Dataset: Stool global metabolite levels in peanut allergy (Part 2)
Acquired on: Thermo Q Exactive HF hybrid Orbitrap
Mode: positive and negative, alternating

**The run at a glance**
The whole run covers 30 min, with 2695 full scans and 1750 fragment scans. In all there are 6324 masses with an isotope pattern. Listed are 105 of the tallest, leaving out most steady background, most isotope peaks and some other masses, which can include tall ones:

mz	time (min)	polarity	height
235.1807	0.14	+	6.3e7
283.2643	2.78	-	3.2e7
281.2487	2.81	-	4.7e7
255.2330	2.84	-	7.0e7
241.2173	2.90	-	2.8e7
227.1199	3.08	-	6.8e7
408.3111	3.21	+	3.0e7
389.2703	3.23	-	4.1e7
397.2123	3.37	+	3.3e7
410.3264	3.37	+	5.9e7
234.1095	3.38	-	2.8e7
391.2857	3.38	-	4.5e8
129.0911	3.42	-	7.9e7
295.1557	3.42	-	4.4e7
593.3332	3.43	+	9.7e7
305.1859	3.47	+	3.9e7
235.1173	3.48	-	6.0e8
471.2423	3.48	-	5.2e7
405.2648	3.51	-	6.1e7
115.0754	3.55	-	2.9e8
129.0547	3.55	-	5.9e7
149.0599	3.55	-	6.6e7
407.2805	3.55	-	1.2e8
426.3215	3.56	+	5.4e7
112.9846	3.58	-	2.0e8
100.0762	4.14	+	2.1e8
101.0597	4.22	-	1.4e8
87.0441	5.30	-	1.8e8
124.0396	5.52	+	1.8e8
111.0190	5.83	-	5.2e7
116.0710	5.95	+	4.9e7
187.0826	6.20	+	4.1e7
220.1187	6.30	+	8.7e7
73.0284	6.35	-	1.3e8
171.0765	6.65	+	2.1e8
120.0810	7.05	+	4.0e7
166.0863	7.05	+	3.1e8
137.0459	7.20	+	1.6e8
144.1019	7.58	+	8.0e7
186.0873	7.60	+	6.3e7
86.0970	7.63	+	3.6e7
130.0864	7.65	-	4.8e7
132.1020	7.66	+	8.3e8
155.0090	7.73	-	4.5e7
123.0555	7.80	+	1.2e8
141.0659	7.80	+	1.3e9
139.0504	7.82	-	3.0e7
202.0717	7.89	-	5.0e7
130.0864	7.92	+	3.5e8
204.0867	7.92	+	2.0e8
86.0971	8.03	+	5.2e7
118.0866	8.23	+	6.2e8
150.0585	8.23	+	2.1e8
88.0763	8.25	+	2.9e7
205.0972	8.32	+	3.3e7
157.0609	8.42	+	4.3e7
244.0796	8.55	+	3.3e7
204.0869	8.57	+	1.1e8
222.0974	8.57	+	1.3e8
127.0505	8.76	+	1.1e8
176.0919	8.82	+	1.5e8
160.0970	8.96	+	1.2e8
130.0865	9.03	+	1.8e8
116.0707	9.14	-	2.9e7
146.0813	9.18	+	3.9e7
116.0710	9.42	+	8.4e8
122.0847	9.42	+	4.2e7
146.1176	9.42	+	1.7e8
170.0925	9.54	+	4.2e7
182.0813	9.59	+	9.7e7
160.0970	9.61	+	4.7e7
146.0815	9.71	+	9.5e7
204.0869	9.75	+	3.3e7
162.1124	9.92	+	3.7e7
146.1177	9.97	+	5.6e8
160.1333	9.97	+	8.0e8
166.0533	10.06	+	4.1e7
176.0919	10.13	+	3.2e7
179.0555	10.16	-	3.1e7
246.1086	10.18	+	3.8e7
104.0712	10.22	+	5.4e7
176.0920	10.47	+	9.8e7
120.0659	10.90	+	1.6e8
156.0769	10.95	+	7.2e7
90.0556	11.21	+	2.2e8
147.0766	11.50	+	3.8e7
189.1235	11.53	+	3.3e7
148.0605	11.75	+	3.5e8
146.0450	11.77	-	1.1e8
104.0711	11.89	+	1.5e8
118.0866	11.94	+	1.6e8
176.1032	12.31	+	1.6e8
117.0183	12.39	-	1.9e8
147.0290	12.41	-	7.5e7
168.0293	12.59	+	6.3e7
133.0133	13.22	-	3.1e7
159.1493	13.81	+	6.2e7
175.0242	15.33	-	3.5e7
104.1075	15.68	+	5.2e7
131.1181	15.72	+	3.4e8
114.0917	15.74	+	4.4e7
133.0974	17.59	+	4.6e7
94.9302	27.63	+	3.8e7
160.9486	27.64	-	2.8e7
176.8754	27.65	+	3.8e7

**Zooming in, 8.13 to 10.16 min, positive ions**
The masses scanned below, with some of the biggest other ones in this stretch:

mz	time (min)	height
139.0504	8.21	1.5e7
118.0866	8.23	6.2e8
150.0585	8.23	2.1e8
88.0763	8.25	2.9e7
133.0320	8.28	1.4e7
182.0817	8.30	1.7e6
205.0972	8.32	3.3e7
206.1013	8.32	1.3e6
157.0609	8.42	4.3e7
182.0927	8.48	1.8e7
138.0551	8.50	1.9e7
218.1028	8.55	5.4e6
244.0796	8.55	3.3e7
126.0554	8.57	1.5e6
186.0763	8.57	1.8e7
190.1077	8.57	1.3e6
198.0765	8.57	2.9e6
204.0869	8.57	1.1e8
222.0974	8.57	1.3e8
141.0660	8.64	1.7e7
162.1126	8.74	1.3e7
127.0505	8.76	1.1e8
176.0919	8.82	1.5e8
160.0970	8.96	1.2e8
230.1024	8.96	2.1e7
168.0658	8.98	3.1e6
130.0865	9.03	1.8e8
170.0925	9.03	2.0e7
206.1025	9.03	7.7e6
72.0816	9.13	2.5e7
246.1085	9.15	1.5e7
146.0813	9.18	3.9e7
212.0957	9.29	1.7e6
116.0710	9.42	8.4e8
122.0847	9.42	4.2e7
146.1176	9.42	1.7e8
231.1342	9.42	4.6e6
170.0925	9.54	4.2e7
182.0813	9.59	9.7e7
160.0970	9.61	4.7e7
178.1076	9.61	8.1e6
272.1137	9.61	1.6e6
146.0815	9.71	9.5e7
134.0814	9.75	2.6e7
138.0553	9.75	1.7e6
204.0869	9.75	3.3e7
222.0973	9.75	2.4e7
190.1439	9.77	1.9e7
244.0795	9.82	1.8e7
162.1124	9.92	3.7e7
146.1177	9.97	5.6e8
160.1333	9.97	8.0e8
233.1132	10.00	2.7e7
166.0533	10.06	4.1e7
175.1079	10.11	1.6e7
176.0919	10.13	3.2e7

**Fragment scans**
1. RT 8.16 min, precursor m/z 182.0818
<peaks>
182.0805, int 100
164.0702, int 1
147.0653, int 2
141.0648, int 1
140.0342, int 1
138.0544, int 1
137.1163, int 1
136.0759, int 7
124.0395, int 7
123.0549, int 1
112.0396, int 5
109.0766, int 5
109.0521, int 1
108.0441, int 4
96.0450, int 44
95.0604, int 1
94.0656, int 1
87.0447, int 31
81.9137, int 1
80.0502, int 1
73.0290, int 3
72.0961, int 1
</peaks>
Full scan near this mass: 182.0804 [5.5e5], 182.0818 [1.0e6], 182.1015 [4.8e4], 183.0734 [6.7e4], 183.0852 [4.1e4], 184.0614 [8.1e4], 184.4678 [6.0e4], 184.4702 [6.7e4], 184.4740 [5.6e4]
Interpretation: Composition C9H12NO3+; not identified further. Confidence 0.99.

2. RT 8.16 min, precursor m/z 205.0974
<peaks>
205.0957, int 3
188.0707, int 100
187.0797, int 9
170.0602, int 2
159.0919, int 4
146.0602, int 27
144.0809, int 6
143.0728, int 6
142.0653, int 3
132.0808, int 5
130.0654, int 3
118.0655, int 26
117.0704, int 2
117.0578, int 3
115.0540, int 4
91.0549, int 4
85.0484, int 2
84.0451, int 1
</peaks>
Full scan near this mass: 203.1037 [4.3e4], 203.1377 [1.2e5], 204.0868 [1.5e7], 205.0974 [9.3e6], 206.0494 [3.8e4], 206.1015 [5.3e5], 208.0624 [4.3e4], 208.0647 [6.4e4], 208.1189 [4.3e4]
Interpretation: [M+H]+ of Tryptophan (C11H12N2O2); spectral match. c12ccccc1c(CC(N)C(=O)O)c[nH]2. (Organoheterocyclic compounds > Indoles and derivatives)

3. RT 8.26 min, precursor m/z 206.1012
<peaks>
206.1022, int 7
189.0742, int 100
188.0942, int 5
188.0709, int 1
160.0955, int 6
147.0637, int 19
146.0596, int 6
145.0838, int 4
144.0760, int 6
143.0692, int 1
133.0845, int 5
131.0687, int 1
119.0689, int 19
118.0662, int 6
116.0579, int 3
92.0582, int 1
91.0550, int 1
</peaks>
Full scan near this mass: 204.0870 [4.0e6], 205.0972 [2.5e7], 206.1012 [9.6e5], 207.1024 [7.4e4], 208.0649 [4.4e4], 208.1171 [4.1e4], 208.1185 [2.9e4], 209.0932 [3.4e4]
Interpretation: Reads as magnesium adduct ion (MgC8H17NO2Na+). Confidence 0.74.

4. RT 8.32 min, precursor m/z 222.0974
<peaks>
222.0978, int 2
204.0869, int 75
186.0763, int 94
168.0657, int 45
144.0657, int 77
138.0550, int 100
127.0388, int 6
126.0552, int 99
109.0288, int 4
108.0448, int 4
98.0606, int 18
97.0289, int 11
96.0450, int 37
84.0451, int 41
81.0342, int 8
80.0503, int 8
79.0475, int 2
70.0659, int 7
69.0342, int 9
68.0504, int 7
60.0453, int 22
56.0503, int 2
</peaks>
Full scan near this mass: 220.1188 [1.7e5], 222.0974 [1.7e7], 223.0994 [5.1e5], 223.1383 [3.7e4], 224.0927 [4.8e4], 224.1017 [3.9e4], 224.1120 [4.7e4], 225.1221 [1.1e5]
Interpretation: [M+H]+ of N-acetylglucosamine (C8H15NO6); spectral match. CC(=O)NC1C(O)OC(CO)C(O)C1O Could also be N-Acetyl-D-Mannosamine (CC(=O)NC(C=O)C(O)C(O)C(O)CO). Class: Organooxygen compounds.

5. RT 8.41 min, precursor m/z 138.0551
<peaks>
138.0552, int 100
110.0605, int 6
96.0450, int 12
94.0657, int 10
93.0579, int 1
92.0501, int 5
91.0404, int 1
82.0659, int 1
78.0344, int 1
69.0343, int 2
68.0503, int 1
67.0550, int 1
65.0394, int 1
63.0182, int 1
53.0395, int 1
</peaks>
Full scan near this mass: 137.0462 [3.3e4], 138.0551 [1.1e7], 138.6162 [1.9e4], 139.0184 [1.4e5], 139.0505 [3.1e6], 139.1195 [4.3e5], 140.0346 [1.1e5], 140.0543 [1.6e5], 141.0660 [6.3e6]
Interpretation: Appears at about the same time as scan 4, whose fragments include this mass, so it may be a piece broken off in the ion source. Without that clue: Composition C7H8NO2+; not identified further. Confidence 1.00. Likely class: Pyridines and derivatives.

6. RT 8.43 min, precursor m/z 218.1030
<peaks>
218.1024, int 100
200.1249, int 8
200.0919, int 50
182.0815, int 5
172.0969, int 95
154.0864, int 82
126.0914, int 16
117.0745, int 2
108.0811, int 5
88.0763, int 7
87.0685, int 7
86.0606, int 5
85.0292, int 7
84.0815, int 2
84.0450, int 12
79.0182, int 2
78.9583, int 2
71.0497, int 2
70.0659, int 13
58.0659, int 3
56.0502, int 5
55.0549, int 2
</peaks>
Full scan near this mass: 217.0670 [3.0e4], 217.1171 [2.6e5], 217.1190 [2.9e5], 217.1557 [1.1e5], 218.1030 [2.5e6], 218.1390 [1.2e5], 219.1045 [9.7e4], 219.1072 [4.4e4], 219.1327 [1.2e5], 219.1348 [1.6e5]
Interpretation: Assigned product ions: 172.0969 C8H14NO3+, 154.0864 C8H12NO2+. Ion C9H16NO5+, likely [M+H]+ of C9H15NO5; structure open. Confidence 0.94. Likely class: Carboxylic acids and derivatives.
Candidates for C9H15NO5 [M+H]+, with the chance of each:
  CC(=O)C(C)NC(CCC(=O)O)C(=O)O (in silico) (0.18)
  other (0.82)

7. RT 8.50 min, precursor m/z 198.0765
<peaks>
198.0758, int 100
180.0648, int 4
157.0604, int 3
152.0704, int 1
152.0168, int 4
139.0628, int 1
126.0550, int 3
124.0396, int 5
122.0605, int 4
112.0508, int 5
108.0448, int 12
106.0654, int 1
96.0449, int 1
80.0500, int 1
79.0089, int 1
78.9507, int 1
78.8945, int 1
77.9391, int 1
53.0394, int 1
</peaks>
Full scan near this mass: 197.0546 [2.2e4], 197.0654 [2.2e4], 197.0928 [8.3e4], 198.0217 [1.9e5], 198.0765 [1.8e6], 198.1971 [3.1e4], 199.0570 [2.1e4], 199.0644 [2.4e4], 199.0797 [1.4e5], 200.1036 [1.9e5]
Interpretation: Fragment formulas: 124.0396 C6H6NO2+, 108.0448 C6H6NO+. Composition C9H12NO4+; not identified further. Confidence 0.92.

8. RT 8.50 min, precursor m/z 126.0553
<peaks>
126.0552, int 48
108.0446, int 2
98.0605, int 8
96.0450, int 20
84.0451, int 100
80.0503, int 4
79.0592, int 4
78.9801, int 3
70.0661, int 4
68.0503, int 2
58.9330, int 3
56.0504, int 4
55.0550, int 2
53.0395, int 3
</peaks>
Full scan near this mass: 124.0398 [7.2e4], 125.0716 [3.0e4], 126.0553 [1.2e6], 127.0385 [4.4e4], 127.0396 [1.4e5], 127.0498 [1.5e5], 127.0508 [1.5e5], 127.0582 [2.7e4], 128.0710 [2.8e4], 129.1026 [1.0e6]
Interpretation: Appears at about the same time as scan 4, whose fragments include this mass, so it may be a piece formed before the scan. Going by this scan only: Assigned product ions: 98.0605 C5H8NO+, 96.0450 C5H6NO+, 84.0451 C4H6NO+. Composition C6H8NO2+; not identified further. Confidence 1.00.

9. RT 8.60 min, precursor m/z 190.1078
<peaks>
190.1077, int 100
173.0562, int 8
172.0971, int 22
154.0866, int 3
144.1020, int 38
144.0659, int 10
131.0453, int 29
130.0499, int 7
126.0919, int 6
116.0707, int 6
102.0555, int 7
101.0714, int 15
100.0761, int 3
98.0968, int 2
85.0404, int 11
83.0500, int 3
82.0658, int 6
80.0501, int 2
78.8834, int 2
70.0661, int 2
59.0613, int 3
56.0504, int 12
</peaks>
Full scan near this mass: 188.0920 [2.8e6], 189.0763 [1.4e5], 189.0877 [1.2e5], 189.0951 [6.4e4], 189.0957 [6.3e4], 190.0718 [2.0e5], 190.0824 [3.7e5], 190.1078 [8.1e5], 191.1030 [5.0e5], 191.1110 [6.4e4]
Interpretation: Composition C8H16NO4+; not identified further. Confidence 0.99.

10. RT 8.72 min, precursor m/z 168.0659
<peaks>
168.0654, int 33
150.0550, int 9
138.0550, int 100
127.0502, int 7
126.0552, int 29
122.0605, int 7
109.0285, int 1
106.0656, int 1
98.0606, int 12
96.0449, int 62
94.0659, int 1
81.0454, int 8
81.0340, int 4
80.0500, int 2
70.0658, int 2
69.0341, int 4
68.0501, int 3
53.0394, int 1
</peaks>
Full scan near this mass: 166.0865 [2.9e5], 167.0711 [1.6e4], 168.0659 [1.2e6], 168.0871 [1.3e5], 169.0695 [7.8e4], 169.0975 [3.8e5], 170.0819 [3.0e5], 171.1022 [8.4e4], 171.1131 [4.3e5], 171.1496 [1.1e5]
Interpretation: Assigned product ions: 138.0550 C7H8NO2+, 96.0449 C5H6NO+. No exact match. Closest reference: N-acetylglucosamine, CC(=O)NC1C(O)OC(CO)C(O)C1O ([M+H-2H2O]+ 186.0761), shifted by -18.0106 (-H2O). Ion formula C8H10NO3+. The scaffold is a hypothesis.

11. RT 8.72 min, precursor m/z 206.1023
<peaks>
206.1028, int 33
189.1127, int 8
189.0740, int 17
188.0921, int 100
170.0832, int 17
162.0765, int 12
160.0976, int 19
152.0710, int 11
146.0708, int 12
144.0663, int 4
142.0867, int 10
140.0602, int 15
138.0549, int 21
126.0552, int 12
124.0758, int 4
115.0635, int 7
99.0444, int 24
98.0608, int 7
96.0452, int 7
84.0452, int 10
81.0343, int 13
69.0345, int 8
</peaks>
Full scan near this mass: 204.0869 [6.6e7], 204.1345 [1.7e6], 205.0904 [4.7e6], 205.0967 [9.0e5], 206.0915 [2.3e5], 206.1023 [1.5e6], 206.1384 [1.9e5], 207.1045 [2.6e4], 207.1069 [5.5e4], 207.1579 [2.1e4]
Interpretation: Composition C8H16NO5+; not identified further. Confidence 0.98.

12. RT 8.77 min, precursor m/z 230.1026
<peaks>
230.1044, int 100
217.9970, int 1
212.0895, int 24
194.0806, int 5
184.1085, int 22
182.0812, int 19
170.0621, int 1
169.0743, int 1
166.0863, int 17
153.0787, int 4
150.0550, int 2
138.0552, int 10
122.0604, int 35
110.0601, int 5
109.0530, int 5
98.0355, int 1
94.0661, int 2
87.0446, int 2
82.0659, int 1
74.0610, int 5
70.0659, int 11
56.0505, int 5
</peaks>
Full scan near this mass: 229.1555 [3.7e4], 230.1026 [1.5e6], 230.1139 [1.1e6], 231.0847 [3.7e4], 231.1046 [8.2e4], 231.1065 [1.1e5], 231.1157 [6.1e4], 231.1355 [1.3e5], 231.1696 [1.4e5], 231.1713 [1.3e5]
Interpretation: Mass differences fit 2 H2O to 194.0806, CH2O2 + H2O to 166.0863. Small ions: 138.0552 C7H8NO2+, 122.0604 C7H8NO+, 110.0601 C6H8NO+, 87.0446 C4H7O2+. Formula: undetermined. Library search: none.

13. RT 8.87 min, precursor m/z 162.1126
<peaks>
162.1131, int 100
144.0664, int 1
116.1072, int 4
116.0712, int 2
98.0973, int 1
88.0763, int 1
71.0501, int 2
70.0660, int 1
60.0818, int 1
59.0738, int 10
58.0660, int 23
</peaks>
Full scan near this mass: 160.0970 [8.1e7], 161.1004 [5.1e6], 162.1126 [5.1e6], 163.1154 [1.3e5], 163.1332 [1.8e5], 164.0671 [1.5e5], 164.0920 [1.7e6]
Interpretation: Composition C7H16NO3+; not identified further. Confidence 1.00.

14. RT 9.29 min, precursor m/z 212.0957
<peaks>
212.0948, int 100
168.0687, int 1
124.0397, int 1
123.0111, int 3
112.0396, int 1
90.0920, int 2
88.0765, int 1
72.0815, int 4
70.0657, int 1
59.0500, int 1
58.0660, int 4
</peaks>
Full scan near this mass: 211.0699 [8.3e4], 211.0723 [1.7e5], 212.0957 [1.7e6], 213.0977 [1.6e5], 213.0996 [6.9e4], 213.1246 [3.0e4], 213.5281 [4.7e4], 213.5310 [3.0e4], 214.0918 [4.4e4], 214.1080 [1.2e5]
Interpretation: Composition C7H18NO4S+; not identified further. Confidence 1.00. Likely class: Organic sulfonic acids and derivatives.

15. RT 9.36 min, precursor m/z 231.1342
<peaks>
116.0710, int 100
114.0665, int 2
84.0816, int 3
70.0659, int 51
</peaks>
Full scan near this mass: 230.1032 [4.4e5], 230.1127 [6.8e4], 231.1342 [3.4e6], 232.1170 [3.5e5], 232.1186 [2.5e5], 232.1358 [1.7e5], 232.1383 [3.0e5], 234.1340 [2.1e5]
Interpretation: Composition C10H19N2O4+; not identified further. Confidence 1.00.

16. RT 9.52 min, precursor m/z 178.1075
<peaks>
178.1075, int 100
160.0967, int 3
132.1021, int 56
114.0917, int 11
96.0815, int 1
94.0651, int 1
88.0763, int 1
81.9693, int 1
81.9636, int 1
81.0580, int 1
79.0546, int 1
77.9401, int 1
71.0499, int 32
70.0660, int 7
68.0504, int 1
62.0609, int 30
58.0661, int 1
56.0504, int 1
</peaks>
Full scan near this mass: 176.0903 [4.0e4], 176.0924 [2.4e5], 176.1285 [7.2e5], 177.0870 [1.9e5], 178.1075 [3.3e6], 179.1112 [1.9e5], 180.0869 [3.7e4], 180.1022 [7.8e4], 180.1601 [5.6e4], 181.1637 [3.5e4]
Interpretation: Assigned product ions: 132.1021 C6H14NO2+, 71.0499 C4H7O+, 62.0609 C2H8NO+. Ion C7H16NO4+, likely [M+H]+ of C7H15NO4; structure open. Confidence 0.99. Likely class: Carboxylic acids and derivatives.

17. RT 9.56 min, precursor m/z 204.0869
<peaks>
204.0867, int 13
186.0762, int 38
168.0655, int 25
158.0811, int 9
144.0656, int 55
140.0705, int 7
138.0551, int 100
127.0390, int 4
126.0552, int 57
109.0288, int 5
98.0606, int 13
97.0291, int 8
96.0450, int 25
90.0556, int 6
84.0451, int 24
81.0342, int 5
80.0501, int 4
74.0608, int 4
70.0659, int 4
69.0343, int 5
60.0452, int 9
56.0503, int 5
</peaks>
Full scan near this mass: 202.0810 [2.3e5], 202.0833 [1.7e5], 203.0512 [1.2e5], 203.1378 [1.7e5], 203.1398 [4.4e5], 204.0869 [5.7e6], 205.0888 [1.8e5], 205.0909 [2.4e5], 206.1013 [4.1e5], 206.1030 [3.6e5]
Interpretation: Fragments: 186.0762 C8H12NO4+, 168.0655 C8H10NO3+, 144.0656 C6H10NO3+, 138.0551 C7H8NO2+, 126.0552 C6H8NO2+, 96.0450 C5H6NO+. Putatively N-acetylglucosamine (C8H15NO6, [M+H-H2O]+): CC(=O)NC1C(O)OC(CO)C(O)C1O The spectrum does not separate it from N-Acetyl-D-Mannosamine (CC(=O)NC(C=O)C(O)C(O)C(O)CO). (Organic oxygen compounds / Organooxygen compounds)

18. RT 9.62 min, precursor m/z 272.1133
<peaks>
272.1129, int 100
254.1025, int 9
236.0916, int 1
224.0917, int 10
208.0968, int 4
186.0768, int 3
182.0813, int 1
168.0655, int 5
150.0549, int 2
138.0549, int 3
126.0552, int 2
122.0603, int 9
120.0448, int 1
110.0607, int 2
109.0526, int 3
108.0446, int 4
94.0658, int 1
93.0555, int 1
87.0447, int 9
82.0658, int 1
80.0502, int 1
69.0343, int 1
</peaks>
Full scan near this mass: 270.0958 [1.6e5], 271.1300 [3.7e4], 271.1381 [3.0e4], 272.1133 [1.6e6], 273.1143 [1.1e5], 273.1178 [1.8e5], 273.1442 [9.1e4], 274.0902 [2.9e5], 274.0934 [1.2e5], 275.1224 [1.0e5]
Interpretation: Tentative composition C12H18NO6+. Confidence 0.71.

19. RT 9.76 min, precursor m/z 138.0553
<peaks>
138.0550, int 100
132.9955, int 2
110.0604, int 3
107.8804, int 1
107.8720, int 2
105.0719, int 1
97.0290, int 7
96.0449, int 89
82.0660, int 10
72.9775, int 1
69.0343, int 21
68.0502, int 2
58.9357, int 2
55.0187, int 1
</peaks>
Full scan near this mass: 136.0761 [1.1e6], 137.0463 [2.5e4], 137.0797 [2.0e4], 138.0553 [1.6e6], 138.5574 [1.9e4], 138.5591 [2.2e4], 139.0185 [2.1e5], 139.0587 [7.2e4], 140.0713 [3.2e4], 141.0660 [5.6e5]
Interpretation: Elutes with scan 17, which has this ion among its fragments, so it may be a piece formed before the scan. From this scan alone: Fragment formulas: 96.0449 C5H6NO+, 69.0343 C4H5O+. Composition C7H8NO2+; not identified further. Confidence 1.00.

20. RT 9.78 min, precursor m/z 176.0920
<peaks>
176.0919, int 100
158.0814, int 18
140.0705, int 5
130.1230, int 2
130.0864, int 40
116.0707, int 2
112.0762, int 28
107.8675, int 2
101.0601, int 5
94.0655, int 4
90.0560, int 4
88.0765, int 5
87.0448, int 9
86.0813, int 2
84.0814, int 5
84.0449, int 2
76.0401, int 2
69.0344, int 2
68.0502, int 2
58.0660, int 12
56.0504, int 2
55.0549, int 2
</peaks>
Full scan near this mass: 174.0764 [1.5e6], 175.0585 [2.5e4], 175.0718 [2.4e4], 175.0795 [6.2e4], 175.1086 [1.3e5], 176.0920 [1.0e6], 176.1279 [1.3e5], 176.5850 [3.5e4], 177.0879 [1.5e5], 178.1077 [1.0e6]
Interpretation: Ion C7H14NO4+, likely [M+H]+ of C7H13NO4; structure open. Confidence 0.92. Likely class: Carboxylic acids and derivatives.
Candidates for C7H13NO4 [M+H]+, with the chance of each:
  CC(CC(=O)O)NC(C)C(=O)O (0.06)
  2-(1-carboxyethylamino)-2-methylpropanoic acid, CC(NC(C)(C)C(=O)O)C(=O)O (0.04)
  other (0.90)

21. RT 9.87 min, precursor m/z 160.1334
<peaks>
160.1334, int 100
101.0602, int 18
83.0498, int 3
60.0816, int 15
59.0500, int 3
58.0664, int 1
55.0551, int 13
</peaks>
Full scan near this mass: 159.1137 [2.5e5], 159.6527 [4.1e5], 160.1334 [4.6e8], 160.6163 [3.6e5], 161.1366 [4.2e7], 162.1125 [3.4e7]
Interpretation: Peaks explained: 101.0602 C5H9O2+, 60.0816 C3H10N+. Composition C8H18NO2+; not identified further. Confidence 1.00.

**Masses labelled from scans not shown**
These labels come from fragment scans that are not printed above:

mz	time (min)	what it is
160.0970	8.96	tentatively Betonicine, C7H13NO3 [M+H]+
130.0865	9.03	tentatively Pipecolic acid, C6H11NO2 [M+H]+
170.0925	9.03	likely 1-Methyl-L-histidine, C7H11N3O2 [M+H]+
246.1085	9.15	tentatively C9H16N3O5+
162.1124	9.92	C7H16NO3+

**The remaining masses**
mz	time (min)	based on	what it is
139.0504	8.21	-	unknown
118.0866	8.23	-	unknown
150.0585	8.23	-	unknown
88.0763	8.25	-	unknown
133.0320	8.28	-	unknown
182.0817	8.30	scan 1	C9H12NO3+
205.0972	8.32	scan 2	putatively Tryptophan, C11H12N2O2 [M+H]+
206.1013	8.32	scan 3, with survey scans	probably an isotope peak of 205.0972
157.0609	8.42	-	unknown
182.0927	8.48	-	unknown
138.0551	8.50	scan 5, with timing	C7H8NO2+, probably an in-source fragment of the molecule that gives 222.0974 (putatively N-acetylglucosamine or an isomer)
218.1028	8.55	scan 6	probably C9H15NO5 [M+H]+
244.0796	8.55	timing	probably [M+Na]+ of the molecule that gives 222.0974 (putatively N-acetylglucosamine or an isomer)
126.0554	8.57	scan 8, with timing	C6H8NO2+, probably an in-source fragment of the molecule that gives 222.0974 (putatively N-acetylglucosamine or an isomer)
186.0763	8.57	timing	probably [M+H-2H2O]+ of the molecule that gives 222.0974 (putatively N-acetylglucosamine or an isomer)
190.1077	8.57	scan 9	C8H16NO4+
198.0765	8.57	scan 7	C9H12NO4+
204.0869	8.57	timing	probably [M+H-H2O]+ of the molecule that gives 222.0974 (putatively N-acetylglucosamine or an isomer)
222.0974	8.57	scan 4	putatively N-acetylglucosamine or an isomer, C8H15NO6 [M+H]+
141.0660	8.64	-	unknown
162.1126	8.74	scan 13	C7H16NO3+
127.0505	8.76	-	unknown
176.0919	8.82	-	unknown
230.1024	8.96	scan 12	unknown
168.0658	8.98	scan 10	C8H10NO3+
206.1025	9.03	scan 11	C8H16NO5+
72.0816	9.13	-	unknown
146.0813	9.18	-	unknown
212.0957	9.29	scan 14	C7H18NO4S+
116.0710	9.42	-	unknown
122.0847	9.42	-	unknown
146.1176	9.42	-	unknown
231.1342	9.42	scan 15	C10H19N2O4+
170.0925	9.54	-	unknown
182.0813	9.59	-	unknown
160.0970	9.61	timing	probably [M+H-H2O]+ of the molecule that gives 178.1076 (C7H15NO4)
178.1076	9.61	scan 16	probably C7H15NO4 [M+H]+
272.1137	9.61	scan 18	tentatively C12H18NO6+
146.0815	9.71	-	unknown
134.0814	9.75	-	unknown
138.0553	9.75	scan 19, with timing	C7H8NO2+, probably an in-source fragment of the molecule that gives 204.0869 (putatively N-acetylglucosamine or an isomer)
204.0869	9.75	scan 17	putatively N-acetylglucosamine or an isomer, C8H15NO6 [M+H-H2O]+
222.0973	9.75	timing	probably [M+H]+ of the molecule that gives 204.0869 (putatively N-acetylglucosamine or an isomer)
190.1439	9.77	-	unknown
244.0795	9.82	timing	probably [M+Na]+ of the molecule that gives 204.0869 (putatively N-acetylglucosamine or an isomer)
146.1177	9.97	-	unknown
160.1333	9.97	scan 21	C8H18NO2+
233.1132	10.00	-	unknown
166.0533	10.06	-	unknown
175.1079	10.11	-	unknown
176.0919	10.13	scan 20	probably C7H13NO4 [M+H]+

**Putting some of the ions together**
- At 8.57 min, 6 masses probably come from one molecule, putatively N-acetylglucosamine or an isomer (C8H15NO6): 222.0974 [M+H]+, 244.0796 [M+Na]+, 204.0869 [M+H-H2O]+, 186.0763 [M+H-2H2O]+, 126.0554 fragment and 138.0551 fragment.
- At 9.61 min, 2 masses probably come from one molecule, C7H15NO4: 178.1076 [M+H]+ and 160.0970 [M+H-H2O]+.
- At 9.75 min, 4 masses probably come from one molecule, putatively N-acetylglucosamine or an isomer (C8H15NO6): 204.0869 [M+H-H2O]+, 222.0973 [M+H]+, 244.0795 [M+Na]+ and 138.0553 fragment.